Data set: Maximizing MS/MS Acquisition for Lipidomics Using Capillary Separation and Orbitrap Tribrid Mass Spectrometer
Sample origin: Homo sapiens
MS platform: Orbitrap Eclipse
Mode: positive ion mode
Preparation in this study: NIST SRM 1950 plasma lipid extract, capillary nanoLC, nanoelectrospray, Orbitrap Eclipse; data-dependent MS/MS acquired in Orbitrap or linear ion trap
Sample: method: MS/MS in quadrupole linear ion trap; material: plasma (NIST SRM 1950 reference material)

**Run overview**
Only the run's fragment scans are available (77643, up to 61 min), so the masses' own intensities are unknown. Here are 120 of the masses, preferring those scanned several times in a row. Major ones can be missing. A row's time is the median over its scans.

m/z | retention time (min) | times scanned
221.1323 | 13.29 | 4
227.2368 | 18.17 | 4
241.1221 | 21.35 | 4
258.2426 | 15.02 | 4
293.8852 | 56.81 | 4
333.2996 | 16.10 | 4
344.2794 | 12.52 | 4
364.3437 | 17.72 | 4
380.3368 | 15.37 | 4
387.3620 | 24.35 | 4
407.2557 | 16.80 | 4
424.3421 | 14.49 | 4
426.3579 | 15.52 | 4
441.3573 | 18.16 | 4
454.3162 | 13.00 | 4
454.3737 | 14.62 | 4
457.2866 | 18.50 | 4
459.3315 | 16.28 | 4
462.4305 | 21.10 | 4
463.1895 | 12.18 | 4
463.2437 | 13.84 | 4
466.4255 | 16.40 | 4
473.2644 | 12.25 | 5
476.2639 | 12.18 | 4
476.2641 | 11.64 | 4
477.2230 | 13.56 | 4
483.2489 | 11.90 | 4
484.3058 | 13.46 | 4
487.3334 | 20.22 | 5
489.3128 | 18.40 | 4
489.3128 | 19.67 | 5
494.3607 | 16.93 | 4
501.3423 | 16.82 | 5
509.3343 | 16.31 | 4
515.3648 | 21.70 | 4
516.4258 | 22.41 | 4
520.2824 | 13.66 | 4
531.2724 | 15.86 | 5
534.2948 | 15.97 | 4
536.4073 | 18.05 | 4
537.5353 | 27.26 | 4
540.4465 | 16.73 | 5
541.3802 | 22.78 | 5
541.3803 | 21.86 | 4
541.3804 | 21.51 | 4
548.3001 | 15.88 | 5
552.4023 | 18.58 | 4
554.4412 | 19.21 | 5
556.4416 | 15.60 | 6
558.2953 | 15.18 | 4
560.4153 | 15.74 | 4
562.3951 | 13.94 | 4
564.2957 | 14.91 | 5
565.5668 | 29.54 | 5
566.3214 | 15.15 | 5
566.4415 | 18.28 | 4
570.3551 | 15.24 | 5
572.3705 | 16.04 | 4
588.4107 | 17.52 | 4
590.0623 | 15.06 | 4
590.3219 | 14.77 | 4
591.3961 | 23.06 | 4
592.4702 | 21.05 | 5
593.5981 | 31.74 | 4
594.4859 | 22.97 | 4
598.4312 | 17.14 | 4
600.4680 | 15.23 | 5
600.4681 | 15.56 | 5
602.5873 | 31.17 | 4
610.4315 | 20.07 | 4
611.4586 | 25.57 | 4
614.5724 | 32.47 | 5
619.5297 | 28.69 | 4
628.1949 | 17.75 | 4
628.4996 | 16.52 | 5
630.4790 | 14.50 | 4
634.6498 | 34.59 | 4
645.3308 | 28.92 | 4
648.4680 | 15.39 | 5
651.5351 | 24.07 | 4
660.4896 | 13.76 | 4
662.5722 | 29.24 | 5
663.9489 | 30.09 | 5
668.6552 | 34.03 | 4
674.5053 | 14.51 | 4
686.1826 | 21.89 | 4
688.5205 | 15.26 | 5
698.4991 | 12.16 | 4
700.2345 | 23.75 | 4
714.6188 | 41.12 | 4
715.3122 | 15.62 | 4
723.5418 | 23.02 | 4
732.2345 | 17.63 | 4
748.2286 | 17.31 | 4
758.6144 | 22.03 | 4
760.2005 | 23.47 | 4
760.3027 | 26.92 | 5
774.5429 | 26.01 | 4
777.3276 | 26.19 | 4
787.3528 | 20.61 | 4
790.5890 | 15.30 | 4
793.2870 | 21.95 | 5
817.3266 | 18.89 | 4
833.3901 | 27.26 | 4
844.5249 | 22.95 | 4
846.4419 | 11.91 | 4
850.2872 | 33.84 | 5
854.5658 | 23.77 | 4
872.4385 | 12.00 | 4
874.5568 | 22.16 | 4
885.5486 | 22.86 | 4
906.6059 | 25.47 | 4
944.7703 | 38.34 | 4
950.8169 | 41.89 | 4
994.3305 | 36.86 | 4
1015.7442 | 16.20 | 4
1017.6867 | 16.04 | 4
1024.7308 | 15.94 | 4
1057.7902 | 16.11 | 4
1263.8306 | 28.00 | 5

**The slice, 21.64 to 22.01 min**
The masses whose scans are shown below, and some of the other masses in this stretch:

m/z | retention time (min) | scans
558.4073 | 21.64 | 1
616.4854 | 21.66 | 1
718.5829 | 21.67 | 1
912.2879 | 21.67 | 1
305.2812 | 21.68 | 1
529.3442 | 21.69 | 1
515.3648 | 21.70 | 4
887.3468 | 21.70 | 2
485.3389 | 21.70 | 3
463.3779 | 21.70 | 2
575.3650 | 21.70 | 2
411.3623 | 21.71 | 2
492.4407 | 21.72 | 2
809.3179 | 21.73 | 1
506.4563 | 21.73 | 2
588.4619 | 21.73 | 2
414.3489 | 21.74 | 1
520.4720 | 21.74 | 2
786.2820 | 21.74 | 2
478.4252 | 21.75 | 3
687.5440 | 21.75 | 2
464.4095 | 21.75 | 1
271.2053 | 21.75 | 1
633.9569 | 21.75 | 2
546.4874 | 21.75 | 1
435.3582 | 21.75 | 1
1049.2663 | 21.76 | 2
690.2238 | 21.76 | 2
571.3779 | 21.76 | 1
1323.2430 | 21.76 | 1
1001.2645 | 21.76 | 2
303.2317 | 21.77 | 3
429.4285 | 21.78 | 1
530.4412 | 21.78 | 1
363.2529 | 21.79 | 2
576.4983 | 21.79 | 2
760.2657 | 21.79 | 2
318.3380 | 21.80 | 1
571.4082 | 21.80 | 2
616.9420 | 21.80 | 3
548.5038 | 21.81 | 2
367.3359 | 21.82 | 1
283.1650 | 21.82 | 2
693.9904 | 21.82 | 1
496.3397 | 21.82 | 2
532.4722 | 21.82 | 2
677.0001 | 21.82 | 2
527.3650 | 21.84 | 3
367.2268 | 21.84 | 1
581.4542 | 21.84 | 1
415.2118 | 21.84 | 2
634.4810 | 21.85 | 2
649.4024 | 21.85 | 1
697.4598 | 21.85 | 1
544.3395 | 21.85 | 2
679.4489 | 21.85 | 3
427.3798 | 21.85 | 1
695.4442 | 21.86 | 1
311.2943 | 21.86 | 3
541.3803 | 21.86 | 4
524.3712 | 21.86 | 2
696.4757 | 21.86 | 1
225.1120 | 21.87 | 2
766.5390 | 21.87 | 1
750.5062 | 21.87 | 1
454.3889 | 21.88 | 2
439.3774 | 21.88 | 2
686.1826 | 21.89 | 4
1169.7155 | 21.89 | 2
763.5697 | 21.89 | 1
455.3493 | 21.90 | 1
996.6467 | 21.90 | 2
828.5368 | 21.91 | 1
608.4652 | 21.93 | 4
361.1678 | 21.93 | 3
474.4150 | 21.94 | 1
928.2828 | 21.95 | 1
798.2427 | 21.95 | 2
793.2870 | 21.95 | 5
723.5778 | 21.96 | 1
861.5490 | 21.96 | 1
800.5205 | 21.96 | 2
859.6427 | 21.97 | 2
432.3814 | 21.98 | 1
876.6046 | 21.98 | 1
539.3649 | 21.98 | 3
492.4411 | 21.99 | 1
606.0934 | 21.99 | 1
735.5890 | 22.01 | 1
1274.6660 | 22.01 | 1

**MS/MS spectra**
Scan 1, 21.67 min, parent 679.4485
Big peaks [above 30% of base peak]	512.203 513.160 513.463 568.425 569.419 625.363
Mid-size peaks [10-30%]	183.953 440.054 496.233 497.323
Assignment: Best ion formula, uncertain: C42H64O5P+. A better scan would help confirm this.

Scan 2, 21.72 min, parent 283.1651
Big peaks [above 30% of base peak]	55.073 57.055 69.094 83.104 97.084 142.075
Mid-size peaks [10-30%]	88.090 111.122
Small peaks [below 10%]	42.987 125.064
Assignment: Best ion formula, uncertain: C14H23N2O4+. A better scan would help confirm this. Much of the strong signal is not assigned to this ion.

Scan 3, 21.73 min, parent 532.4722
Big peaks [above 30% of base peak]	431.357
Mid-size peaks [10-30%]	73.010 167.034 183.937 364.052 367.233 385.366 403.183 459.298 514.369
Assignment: Best ion formula, uncertain: C34H62NO3+. A better scan would help confirm this. Much of the strong signal is not assigned to this ion.

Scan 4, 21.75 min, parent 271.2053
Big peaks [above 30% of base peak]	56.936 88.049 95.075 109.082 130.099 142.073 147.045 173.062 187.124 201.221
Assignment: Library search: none. Formula: undetermined.

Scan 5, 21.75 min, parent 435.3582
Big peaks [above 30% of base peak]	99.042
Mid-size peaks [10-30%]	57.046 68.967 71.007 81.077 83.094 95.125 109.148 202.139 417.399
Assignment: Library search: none. Formula: undetermined.

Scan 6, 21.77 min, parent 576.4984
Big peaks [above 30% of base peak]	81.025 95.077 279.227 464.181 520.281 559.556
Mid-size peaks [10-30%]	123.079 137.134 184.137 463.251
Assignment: Ion formula C36H66NO4+; adduct and structure open. A better scan would help confirm this. Much of the strong signal is not assigned to this ion.

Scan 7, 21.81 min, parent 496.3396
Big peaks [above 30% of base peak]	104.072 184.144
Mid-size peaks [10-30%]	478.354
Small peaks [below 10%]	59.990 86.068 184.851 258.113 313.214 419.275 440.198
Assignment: Best ion formula, uncertain: C24H51NO7P+. A better scan would help confirm this.

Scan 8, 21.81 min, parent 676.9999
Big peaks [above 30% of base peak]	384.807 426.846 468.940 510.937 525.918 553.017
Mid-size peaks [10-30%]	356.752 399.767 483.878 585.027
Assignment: Reads as inorganic or metal-containing ion. Estimated probability 0.65.

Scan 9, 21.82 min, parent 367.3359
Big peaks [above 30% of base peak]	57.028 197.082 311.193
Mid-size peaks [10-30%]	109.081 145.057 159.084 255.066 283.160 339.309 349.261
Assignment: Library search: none. Formula: undetermined.

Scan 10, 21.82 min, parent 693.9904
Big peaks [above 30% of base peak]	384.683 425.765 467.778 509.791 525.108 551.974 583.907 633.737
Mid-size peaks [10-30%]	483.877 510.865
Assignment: Reads as inorganic or metal-containing ion. Estimated probability 0.65.

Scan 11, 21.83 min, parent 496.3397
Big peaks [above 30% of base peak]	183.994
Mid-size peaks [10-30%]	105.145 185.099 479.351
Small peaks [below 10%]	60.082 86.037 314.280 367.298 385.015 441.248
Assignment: Ion formula C24H51NO7P+; adduct and structure open.

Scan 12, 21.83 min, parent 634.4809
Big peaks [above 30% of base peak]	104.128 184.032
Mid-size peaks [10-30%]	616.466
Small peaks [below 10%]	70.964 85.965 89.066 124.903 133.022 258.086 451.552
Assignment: Ion formula C34H69NO7P+; adduct and structure open. A better scan would help confirm this.

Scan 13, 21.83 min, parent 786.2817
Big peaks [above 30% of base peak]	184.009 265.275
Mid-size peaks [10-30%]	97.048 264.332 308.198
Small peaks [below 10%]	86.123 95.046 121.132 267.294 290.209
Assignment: Best ion formula, uncertain: C35H48NO19+. Estimated probability 0.54.
Annotated peaks:
308.198 C18H28O4+•
184.009 C3H6NO8+

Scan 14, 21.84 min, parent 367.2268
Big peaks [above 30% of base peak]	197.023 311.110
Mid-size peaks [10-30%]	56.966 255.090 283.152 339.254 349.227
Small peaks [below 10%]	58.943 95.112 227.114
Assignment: Best ion formula, uncertain: C24H31O3+.

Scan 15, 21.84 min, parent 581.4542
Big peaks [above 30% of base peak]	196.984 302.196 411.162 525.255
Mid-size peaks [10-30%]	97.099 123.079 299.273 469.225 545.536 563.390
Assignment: Best ion formula, uncertain: C36H62NaO4+. Another ion of the same compound would help confirm this.

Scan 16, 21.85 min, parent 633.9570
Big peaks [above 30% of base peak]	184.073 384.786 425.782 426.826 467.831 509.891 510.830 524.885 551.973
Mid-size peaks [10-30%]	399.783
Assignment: Reads as inorganic or metal-containing ion. Estimated probability 0.65.

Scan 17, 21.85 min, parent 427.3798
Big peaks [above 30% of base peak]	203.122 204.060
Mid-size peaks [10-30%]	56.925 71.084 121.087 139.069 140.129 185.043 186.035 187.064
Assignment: Best ion formula, uncertain: C26H51O4+. A better scan would help confirm this. Much of the strong signal is not assigned to this ion.

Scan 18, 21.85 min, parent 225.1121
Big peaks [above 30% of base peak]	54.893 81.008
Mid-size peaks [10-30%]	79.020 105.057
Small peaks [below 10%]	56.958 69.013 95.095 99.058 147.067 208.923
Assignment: Ion formula C12H17O4+; adduct and structure open. A better scan would help confirm this. Much of the strong signal is not assigned to this ion.

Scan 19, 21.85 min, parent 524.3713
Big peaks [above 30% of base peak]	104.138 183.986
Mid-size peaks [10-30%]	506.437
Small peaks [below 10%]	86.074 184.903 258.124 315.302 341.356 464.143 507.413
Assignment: Best ion formula, uncertain: C26H55NO7P+.

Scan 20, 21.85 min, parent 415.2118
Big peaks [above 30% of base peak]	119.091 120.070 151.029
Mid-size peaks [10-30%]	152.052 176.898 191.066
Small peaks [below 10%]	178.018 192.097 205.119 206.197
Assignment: Best ion formula, uncertain: C24H31O6+. A better scan would help confirm this. Much of the strong signal is not assigned to this ion.

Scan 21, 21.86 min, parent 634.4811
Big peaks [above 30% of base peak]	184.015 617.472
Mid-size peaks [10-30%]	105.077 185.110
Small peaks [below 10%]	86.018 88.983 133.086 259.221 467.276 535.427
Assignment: C34H69NO7P+; most likely C34H68NO7P as [M+H]+. No structure assigned. Estimated probability 0.93. Likely class: Glycerophospholipids. A better scan would help confirm this.
Annotated peaks:
184.015 C7H7NO3P+

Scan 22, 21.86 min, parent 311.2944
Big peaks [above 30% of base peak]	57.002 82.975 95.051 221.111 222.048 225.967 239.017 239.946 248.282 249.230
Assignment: Best ion formula, uncertain: C20H39O2+. Much of the strong signal is not assigned to this ion.

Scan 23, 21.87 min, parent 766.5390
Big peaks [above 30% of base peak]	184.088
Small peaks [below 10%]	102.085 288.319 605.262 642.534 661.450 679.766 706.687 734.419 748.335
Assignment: Best ion formula, uncertain: C43H77NO8P+. Estimated probability 0.57. Likely class: Glycerophospholipids.

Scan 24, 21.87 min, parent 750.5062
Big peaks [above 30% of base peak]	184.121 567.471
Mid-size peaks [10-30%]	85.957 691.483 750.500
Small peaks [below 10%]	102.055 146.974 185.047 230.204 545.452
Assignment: Tentatively the lipid PC 32:3 (C40H74NO8P, [M+Na]+). Another ion of the same compound would help confirm this. Estimated probability 0.64.
Annotated peaks:
750.500 C40H74NNaO8P+ (precursor)
545.452 C33H62NaO4+
102.055 C4H8NO2+

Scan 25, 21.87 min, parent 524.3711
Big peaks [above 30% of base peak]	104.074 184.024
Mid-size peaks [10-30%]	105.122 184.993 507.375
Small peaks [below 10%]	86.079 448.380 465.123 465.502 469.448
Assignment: Best ion formula, uncertain: C26H55NO7P+.

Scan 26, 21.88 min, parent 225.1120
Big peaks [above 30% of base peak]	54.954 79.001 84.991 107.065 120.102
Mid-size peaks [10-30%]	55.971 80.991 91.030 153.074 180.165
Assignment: Ion formula C12H17O4+; adduct and structure open. A better scan would help confirm this. Much of the strong signal is not assigned to this ion.

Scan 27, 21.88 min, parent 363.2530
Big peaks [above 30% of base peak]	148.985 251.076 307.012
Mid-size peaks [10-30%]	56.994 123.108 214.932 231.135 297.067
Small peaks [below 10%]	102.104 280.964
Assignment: Best ion formula, uncertain: C22H35O4+. A better scan would help confirm this. Much of the strong signal is not assigned to this ion.

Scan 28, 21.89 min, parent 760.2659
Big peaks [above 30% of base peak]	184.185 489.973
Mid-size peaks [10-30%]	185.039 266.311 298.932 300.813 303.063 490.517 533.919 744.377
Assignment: Best ion formula, uncertain: C33H46NO19+. Much of the strong signal is not assigned to this ion.

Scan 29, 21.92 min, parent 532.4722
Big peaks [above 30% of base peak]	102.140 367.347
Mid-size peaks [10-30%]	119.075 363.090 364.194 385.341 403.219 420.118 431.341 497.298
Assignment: Best ion formula, uncertain: C34H62NO3+. A better scan would help confirm this.

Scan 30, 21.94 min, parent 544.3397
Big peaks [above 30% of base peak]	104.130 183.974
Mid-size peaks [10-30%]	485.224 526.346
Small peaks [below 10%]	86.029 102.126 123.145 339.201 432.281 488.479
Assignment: Best ion formula, uncertain: C26H52NNaO7P+. Another ion of the same compound would help confirm this. Estimated probability 0.51.

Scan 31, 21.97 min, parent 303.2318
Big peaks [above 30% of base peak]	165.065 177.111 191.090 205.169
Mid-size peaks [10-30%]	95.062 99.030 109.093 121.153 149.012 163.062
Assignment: Best ion formula, uncertain: C20H31O2+. Much of the strong signal is not assigned to this ion.

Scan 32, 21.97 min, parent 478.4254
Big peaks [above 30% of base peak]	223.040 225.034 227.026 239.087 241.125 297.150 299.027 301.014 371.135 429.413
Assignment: Best ion formula, uncertain: C30H56NO3+. Much of the strong signal is not assigned to this ion.

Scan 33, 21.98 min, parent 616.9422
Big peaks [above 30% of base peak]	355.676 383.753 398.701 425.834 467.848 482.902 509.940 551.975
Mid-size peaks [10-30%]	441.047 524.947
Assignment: Reads as inorganic or metal-containing ion. Estimated probability 0.65.

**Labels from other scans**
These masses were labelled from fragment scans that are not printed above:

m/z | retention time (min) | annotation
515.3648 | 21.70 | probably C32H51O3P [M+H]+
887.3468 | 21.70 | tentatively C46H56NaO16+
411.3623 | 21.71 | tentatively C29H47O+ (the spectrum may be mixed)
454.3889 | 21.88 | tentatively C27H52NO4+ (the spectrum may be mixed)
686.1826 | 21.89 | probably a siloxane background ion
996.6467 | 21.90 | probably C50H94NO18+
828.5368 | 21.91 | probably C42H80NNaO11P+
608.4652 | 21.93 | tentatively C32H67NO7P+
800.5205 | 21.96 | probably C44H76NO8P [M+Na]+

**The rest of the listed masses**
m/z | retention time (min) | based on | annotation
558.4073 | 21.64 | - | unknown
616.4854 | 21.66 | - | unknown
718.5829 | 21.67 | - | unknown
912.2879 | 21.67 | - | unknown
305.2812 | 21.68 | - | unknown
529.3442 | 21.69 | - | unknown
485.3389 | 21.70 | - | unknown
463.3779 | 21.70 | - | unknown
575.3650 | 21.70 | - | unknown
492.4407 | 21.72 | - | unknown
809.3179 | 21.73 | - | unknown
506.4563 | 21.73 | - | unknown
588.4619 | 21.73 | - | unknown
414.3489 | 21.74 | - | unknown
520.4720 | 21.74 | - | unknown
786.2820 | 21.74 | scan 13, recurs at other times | tentatively C35H48NO19+ (perhaps background, or a peak's tail)
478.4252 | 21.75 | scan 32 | tentatively C30H56NO3+ (the spectrum may be mixed)
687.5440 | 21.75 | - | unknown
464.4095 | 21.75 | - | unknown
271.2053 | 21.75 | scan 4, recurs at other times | unknown (perhaps background, or a peak's tail)
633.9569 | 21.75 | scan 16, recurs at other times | probably an inorganic or metal-containing ion (perhaps background, or a peak's tail)
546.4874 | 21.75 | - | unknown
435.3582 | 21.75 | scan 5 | unknown
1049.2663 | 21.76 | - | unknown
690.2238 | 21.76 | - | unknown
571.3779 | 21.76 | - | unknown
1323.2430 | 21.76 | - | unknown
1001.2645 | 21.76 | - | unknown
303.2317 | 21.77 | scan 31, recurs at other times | tentatively C20H31O2+ (the spectrum may be mixed) (perhaps background, or a peak's tail)
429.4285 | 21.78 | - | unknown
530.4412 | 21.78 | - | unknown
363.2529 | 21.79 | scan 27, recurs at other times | tentatively C22H35O4+ (the spectrum may be mixed) (perhaps background, or a peak's tail)
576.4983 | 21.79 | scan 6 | probably C36H66NO4+ (the spectrum may be mixed)
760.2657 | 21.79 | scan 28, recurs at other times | tentatively C33H46NO19+ (the spectrum may be mixed) (perhaps background, or a peak's tail)
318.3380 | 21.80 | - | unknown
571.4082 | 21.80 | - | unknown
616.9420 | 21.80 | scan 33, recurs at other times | probably an inorganic or metal-containing ion (perhaps background, or a peak's tail)
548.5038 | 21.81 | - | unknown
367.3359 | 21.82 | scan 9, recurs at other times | unknown (perhaps background, or a peak's tail)
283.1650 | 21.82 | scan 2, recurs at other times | tentatively C14H23N2O4+ (the spectrum may be mixed) (perhaps background, or a peak's tail)
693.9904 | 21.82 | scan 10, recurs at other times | probably an inorganic or metal-containing ion (perhaps background, or a peak's tail)
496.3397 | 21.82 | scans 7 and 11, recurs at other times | tentatively C24H51NO7P+ (perhaps background, or a peak's tail)
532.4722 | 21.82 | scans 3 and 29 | tentatively C34H62NO3+ (the spectrum may be mixed)
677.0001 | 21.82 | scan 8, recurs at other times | probably an inorganic or metal-containing ion (perhaps background, or a peak's tail)
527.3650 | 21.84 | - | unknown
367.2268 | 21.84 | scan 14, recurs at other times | tentatively C24H31O3+ (perhaps background, or a peak's tail)
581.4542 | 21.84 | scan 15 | tentatively C36H62NaO4+
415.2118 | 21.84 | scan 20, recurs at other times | tentatively C24H31O6+ (the spectrum may be mixed) (perhaps background, or a peak's tail)
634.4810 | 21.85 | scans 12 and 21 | probably C34H68NO7P [M+H]+
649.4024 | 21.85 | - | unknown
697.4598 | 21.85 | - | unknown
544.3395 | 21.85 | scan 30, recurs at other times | tentatively C26H52NNaO7P+ (perhaps background, or a peak's tail)
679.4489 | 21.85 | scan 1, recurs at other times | tentatively C42H64O5P+ (perhaps background, or a peak's tail)
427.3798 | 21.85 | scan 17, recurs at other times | tentatively C26H51O4+ (the spectrum may be mixed) (perhaps background, or a peak's tail)
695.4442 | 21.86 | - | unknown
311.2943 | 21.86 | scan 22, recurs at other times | tentatively C20H39O2+ (the spectrum may be mixed) (perhaps background, or a peak's tail)
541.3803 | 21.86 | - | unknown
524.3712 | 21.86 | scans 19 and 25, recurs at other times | tentatively C26H55NO7P+ (perhaps background, or a peak's tail)
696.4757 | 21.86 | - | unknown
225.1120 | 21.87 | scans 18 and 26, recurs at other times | probably C12H17O4+ (the spectrum may be mixed) (perhaps background, or a peak's tail)
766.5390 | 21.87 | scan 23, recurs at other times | tentatively C43H77NO8P+ (perhaps background, or a peak's tail)
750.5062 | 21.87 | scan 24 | tentatively PC 32:3, C40H74NO8P [M+Na]+
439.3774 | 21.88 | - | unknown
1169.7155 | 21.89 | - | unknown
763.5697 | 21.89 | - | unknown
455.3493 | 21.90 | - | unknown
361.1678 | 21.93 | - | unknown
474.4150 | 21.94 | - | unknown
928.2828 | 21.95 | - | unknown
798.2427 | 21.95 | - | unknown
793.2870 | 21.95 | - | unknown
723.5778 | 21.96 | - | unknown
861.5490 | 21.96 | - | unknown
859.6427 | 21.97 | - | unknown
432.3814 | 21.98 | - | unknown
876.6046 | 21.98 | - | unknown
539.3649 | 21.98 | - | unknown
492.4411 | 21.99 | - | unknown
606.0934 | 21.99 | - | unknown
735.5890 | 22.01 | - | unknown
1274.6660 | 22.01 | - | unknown